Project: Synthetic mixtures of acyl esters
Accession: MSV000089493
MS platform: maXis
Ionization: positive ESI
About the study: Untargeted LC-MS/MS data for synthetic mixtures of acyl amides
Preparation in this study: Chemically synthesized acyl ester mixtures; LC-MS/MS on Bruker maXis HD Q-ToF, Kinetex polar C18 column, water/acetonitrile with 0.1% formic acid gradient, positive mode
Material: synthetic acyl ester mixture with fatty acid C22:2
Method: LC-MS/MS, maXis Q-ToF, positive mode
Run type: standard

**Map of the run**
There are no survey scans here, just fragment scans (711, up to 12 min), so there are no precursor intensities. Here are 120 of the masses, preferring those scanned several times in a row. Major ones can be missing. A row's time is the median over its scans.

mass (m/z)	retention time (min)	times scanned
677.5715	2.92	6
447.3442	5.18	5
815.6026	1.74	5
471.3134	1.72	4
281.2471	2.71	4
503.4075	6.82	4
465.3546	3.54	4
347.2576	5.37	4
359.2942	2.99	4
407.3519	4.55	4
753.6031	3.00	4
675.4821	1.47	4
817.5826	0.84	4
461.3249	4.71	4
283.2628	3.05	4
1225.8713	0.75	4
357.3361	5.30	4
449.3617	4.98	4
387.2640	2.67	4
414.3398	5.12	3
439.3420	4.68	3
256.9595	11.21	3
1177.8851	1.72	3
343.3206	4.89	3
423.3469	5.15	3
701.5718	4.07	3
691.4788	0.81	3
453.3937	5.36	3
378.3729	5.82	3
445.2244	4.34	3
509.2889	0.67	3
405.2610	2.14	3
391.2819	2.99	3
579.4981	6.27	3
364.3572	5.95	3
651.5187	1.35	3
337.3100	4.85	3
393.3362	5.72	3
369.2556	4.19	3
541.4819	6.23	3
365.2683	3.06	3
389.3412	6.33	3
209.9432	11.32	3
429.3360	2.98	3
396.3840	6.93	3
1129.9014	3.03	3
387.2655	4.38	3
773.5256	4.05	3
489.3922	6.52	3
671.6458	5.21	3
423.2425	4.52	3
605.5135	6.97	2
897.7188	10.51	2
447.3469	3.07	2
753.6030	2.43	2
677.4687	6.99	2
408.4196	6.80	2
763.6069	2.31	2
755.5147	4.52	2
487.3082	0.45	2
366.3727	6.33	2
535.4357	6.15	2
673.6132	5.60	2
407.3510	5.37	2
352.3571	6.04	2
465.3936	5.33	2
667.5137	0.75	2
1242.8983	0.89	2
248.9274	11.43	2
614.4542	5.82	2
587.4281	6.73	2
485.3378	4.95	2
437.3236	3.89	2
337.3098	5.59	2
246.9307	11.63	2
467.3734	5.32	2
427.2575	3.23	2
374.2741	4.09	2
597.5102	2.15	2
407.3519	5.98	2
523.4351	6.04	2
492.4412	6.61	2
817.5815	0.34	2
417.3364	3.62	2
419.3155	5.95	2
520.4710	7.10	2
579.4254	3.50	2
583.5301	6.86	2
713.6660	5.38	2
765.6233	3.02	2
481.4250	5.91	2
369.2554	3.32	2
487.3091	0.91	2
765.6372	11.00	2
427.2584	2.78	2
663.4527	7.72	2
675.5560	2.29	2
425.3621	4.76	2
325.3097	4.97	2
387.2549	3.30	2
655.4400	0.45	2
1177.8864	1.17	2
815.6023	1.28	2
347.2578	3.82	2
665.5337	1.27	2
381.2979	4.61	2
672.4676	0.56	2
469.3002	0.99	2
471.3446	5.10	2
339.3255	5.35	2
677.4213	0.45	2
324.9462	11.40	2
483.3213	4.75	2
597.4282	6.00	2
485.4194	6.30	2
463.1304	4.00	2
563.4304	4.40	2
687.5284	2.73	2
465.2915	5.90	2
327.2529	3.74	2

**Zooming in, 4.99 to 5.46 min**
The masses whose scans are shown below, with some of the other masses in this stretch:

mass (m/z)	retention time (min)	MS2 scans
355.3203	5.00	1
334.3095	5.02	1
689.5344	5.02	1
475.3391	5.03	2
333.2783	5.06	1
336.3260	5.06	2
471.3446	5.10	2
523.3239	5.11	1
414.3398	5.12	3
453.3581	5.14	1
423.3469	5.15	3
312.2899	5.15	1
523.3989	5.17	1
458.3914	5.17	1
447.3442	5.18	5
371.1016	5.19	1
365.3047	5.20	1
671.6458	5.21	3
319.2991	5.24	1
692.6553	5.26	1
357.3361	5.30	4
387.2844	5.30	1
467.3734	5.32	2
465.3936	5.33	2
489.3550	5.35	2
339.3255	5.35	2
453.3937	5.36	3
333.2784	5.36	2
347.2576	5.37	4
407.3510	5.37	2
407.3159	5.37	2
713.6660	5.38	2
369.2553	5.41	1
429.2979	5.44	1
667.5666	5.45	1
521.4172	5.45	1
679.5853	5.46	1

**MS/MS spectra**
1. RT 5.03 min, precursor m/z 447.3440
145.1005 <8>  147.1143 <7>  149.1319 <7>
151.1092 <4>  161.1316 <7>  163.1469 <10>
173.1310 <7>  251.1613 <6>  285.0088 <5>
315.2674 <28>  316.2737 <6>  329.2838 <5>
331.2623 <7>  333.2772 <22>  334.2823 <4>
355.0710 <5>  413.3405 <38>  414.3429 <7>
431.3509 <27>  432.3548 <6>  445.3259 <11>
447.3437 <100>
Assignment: Unknown.

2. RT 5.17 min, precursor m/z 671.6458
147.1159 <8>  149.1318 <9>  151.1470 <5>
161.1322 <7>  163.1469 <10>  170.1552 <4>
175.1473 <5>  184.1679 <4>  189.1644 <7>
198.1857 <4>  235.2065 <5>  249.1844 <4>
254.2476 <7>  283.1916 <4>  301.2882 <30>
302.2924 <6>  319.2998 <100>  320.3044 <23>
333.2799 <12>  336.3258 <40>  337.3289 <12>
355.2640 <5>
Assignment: Candidate ion formulas, none certain: C44H83N2O2+ 0.70. If C44H83N2O2+: assigned ions: 355.2640 C24H35O2+, 336.3258 C22H42NO+, 319.2998 C22H39O+, 301.2882 C22H37+, 254.2476 C16H32NO+, 249.1844 C16H25O2+, 198.1857 C12H24NO+, 189.1644 C14H21+, 151.1470 C11H19+.

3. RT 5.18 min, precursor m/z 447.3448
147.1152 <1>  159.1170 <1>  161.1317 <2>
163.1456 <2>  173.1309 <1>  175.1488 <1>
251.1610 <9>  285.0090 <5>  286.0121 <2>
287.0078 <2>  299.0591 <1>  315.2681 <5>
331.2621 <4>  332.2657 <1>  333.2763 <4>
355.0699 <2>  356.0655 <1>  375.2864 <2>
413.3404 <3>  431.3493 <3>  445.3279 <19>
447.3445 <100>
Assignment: Small ions: 159.1170 C12H15+.

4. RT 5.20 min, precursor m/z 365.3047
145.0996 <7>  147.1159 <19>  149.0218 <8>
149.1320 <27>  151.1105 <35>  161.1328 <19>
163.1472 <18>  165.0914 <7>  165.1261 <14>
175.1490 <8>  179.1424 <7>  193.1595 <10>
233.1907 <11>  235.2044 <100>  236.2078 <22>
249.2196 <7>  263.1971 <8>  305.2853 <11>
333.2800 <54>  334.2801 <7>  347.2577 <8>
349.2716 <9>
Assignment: The ion is C23H41O3+.
Ranked candidates for C23H40O3 [M+H]+: CCCCCc1oc(CCCCCCCCCCC(=O)OC)c(C)c1C, p=0.07; [(4S)-4-[2-(3-oxocyclopentyl)ethenyl]nonan-4-yl] heptanoate, CCCCCCC(=O)OC(C=CC1CCC(=O)C1)(CCC)CCCCC, p=0.05; Plakorsin A, CCCCCCCCCCCCCCCCc1ccc(CC(=O)OC)o1, p=0.05; something else, p=0.83
Annotated peaks: 349.2716 C22H37O3+; 235.2044 C16H27O+; 233.1907 C16H25O+; 179.1424 C12H19O+; 165.1261 C11H17O+; 165.0914 C10H13O2+

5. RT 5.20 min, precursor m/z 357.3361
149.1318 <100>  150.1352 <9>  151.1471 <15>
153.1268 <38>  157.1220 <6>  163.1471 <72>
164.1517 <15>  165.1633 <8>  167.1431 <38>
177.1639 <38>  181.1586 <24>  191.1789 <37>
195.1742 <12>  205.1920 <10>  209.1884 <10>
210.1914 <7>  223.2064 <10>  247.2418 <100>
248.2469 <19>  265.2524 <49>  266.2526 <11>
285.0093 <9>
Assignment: C22H45O3+; most likely C22H44O3 as [M+H]+. No structure assigned.
Annotated peaks: 195.1742 C13H23O+; 191.1789 C14H23+; 181.1586 C12H21O+; 167.1431 C11H19O+; 165.1633 C12H21+; 157.1220 C9H17O2+; 151.1471 C11H19+

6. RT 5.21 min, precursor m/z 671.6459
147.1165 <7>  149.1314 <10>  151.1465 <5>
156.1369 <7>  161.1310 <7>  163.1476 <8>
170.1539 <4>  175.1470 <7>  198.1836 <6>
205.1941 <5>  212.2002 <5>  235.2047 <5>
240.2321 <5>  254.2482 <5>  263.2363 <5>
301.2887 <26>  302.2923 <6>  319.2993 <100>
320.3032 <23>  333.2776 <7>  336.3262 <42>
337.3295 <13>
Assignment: Candidate ion formulas, none certain: C44H83N2O2+ 0.69. If C44H83N2O2+: fragment formulas: 336.3262 C22H42NO+, 319.2993 C22H39O+, 301.2887 C22H37+, 263.2363 C18H31O+, 254.2482 C16H32NO+, 240.2321 C15H30NO+, 235.2047 C16H27O+, 212.2002 C13H26NO+, 205.1941 C15H25+, 170.1539 C10H20NO+.

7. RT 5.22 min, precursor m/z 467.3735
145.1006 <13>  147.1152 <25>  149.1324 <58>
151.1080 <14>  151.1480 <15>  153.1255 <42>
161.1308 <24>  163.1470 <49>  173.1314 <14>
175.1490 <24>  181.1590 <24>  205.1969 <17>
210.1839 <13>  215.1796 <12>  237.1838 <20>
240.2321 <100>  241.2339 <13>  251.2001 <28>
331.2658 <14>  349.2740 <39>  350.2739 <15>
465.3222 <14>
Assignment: The ion is C28H51O5+.

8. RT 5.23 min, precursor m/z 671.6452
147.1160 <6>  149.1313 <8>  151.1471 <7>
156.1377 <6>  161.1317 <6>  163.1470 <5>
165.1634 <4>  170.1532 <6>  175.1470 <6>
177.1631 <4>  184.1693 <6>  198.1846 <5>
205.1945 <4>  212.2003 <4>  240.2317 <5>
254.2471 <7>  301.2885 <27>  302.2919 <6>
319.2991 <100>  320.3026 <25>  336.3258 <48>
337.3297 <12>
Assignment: Best ion formula, uncertain: C44H83N2O2+. This ion alone may not settle the call.
Annotated peaks: 336.3258 C22H42NO+; 319.2991 C22H39O+; 301.2885 C22H37+; 254.2471 C16H32NO+; 240.2317 C15H30NO+; 205.1945 C15H25+; 198.1846 C12H24NO+; 184.1693 C11H22NO+; 170.1532 C10H20NO+; 165.1634 C12H21+; 156.1377 C9H18NO+; 151.1471 C11H19+

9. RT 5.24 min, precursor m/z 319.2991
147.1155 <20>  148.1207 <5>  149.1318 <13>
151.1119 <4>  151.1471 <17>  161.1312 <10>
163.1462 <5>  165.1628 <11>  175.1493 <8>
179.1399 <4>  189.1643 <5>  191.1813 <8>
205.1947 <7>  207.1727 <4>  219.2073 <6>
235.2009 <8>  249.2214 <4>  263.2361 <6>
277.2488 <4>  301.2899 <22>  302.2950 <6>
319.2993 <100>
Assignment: The ion is C22H39O+.

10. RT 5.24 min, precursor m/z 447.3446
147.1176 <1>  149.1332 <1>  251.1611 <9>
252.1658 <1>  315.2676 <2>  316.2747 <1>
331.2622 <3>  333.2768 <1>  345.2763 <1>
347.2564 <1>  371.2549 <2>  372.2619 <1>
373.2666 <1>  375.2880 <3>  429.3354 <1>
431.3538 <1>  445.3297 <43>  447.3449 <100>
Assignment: Not annotated.

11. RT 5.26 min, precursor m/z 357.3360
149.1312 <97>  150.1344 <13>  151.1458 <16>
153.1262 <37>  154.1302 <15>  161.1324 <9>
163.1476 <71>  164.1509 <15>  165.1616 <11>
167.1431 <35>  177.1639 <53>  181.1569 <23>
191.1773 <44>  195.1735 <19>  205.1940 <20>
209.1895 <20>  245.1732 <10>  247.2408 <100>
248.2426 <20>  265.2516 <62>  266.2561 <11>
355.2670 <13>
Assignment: Best ion formula, uncertain: C22H45O3+. This ion alone may not settle the call. Much of the strong signal is not assigned to this ion.

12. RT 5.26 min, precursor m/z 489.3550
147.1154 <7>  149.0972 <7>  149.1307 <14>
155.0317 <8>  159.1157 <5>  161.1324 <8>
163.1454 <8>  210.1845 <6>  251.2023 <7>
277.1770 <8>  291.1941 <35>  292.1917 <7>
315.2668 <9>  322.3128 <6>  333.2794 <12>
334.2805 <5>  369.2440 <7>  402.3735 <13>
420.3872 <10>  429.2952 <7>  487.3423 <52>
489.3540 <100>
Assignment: Unassigned.

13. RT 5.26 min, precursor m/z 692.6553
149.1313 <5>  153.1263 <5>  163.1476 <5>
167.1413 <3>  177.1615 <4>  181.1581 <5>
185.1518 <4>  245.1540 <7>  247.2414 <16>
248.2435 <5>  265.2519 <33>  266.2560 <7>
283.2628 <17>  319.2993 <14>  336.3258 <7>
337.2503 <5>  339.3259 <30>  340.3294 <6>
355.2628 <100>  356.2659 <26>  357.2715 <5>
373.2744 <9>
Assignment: Best ion formula, uncertain: C44H86NO4+.

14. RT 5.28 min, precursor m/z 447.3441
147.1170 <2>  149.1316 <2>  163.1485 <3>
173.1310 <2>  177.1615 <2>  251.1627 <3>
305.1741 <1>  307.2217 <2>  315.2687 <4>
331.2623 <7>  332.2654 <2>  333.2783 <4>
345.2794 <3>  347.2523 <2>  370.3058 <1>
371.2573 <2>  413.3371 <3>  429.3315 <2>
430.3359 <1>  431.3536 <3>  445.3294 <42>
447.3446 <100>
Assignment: No annotation.

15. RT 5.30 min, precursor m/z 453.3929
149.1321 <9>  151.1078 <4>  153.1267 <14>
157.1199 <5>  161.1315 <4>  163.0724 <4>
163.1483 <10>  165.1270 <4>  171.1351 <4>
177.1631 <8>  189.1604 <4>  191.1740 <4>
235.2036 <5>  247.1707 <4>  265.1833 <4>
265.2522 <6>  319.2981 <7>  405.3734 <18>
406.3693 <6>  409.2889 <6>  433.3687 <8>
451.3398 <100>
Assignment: Best ion formula, uncertain: C28H53O4+. Much of the strong signal is not assigned to this ion.

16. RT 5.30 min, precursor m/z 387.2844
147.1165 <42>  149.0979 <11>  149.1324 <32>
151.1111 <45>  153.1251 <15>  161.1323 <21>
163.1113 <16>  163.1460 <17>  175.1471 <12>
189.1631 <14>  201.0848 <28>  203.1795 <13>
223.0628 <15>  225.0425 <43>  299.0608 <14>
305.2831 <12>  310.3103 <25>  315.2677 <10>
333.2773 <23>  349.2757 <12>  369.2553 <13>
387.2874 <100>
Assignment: No annotation.

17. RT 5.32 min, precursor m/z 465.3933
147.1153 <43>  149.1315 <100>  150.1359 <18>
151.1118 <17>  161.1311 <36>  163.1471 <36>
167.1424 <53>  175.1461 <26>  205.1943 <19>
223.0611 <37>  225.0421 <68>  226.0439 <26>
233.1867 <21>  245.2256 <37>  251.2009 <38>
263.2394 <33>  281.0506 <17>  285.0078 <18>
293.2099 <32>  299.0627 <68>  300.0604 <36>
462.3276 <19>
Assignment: No annotation.

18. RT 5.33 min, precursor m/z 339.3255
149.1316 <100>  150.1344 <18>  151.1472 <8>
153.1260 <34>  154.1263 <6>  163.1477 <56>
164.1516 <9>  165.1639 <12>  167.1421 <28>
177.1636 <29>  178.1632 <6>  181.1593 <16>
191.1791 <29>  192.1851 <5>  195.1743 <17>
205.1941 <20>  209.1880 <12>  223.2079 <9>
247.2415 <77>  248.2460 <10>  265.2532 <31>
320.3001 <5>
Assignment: Elutes with scan 5, and together they fit one molecule, C22H44O3, as [M+H]+ there and [M+H-H2O]+ here. So this ion is probably C22H43O2+.
Annotated peaks: 265.2532 C18H33O+; 195.1743 C13H23O+; 181.1593 C12H21O+; 167.1421 C11H19O+; 165.1639 C12H21+; 151.1472 C11H19+

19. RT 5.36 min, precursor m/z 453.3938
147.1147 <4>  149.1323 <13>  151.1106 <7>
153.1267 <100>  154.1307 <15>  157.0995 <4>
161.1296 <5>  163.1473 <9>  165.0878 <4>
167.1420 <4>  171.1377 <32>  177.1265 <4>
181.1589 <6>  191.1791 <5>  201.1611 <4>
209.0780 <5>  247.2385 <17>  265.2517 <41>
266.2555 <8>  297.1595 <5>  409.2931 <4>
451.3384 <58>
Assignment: C28H53O4+; most likely C28H52O4 as [M+H]+. No structure assigned.
Ranked candidates for C28H52O4 [M+H]+: 7-[(Z)-octadec-9-enoyl]oxydecanoic acid, CCCCCCCCC=CCCCCCCCC(=O)OC(CCC)CCCCCC(=O)O, p=0.12; something else, p=0.88
Annotated peaks: 265.2517 C18H33O+; 191.1791 C14H23+; 181.1589 C12H21O+; 177.1265 C12H17O+; 171.1377 C10H19O2+; 167.1420 C11H19O+

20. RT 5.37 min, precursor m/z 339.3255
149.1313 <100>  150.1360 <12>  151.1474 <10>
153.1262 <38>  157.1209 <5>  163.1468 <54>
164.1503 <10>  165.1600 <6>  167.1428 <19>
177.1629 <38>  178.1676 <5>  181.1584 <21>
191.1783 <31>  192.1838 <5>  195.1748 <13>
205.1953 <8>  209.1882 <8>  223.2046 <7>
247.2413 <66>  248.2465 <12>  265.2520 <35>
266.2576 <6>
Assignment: Appears at about the same time as scan 5, and together they fit one molecule, C22H44O3, as [M+H]+ there and [M+H-H2O]+ here. That would make the ion C22H43O2+.
Annotated peaks: 265.2520 C18H33O+; 223.2046 C15H27O+; 195.1748 C13H23O+; 181.1584 C12H21O+; 167.1428 C11H19O+; 151.1474 C11H19+

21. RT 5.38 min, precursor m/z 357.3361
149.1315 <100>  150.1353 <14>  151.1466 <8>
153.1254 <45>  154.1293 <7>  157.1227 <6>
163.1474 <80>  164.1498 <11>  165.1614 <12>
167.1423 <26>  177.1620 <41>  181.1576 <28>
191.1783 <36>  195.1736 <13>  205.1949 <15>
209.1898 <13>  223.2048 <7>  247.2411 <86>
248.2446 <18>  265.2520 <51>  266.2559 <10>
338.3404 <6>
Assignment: C22H45O3+; most likely C22H44O3 as [M+H]+. No structure assigned.

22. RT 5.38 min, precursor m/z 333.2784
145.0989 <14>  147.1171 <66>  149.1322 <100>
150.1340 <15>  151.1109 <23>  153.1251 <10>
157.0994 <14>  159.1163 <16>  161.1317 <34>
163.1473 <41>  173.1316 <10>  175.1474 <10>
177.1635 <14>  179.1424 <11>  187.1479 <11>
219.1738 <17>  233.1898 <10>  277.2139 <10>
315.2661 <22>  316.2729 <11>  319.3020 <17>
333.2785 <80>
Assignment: The ion is C22H37O2+.
Annotated peaks: 233.1898 C16H25O+; 219.1738 C15H23O+; 187.1479 C14H19+; 179.1424 C12H19O+; 173.1316 C13H17+; 159.1163 C12H15+

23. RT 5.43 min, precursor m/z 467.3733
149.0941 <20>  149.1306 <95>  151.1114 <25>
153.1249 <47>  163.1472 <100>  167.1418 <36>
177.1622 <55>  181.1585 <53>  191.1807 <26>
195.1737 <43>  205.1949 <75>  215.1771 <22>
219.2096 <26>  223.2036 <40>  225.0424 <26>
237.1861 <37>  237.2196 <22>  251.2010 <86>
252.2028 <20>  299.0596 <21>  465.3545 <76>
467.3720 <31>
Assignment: Best ion formula, uncertain: C28H51O5+.

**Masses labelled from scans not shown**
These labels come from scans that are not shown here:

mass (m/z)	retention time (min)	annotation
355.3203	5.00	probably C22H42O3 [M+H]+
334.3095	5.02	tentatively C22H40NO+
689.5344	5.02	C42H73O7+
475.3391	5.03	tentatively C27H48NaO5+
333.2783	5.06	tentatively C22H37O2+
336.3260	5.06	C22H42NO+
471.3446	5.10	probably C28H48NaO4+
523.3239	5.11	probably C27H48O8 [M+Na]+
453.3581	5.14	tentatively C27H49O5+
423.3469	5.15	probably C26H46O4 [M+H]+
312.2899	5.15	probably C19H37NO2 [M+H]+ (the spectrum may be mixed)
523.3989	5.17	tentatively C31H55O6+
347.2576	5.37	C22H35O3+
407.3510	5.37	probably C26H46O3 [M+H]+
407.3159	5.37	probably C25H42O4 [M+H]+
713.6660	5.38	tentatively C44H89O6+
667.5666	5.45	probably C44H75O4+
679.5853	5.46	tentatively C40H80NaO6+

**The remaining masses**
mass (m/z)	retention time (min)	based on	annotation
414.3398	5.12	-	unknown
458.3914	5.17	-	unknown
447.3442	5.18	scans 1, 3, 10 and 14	unknown
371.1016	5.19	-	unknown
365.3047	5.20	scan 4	C23H41O3+
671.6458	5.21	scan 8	tentatively C44H83N2O2+
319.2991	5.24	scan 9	probably C22H39O+
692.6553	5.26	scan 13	tentatively C44H86NO4+
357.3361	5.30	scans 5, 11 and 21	probably C22H44O3 [M+H]+
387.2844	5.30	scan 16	unknown
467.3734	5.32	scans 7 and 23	probably C28H51O5+
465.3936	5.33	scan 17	unknown
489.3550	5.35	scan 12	unknown
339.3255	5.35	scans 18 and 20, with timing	probably [M+H-H2O]+ of the molecule that gives 357.3361 (C22H44O3)
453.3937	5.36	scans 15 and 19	probably C28H52O4 [M+H]+
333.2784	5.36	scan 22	C22H37O2+
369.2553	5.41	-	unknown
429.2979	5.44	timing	probably [M+Na]+ of the molecule that gives 407.3159 (C25H42O4)
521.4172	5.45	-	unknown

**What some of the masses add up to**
- At 5.30 min, 2 masses probably come from one molecule, C22H44O3: 357.3361 [M+H]+ and 339.3255 [M+H-H2O]+.
- At 5.37 min, 2 masses probably come from one molecule, C25H42O4: 407.3159 [M+H]+ and 429.2979 [M+Na]+.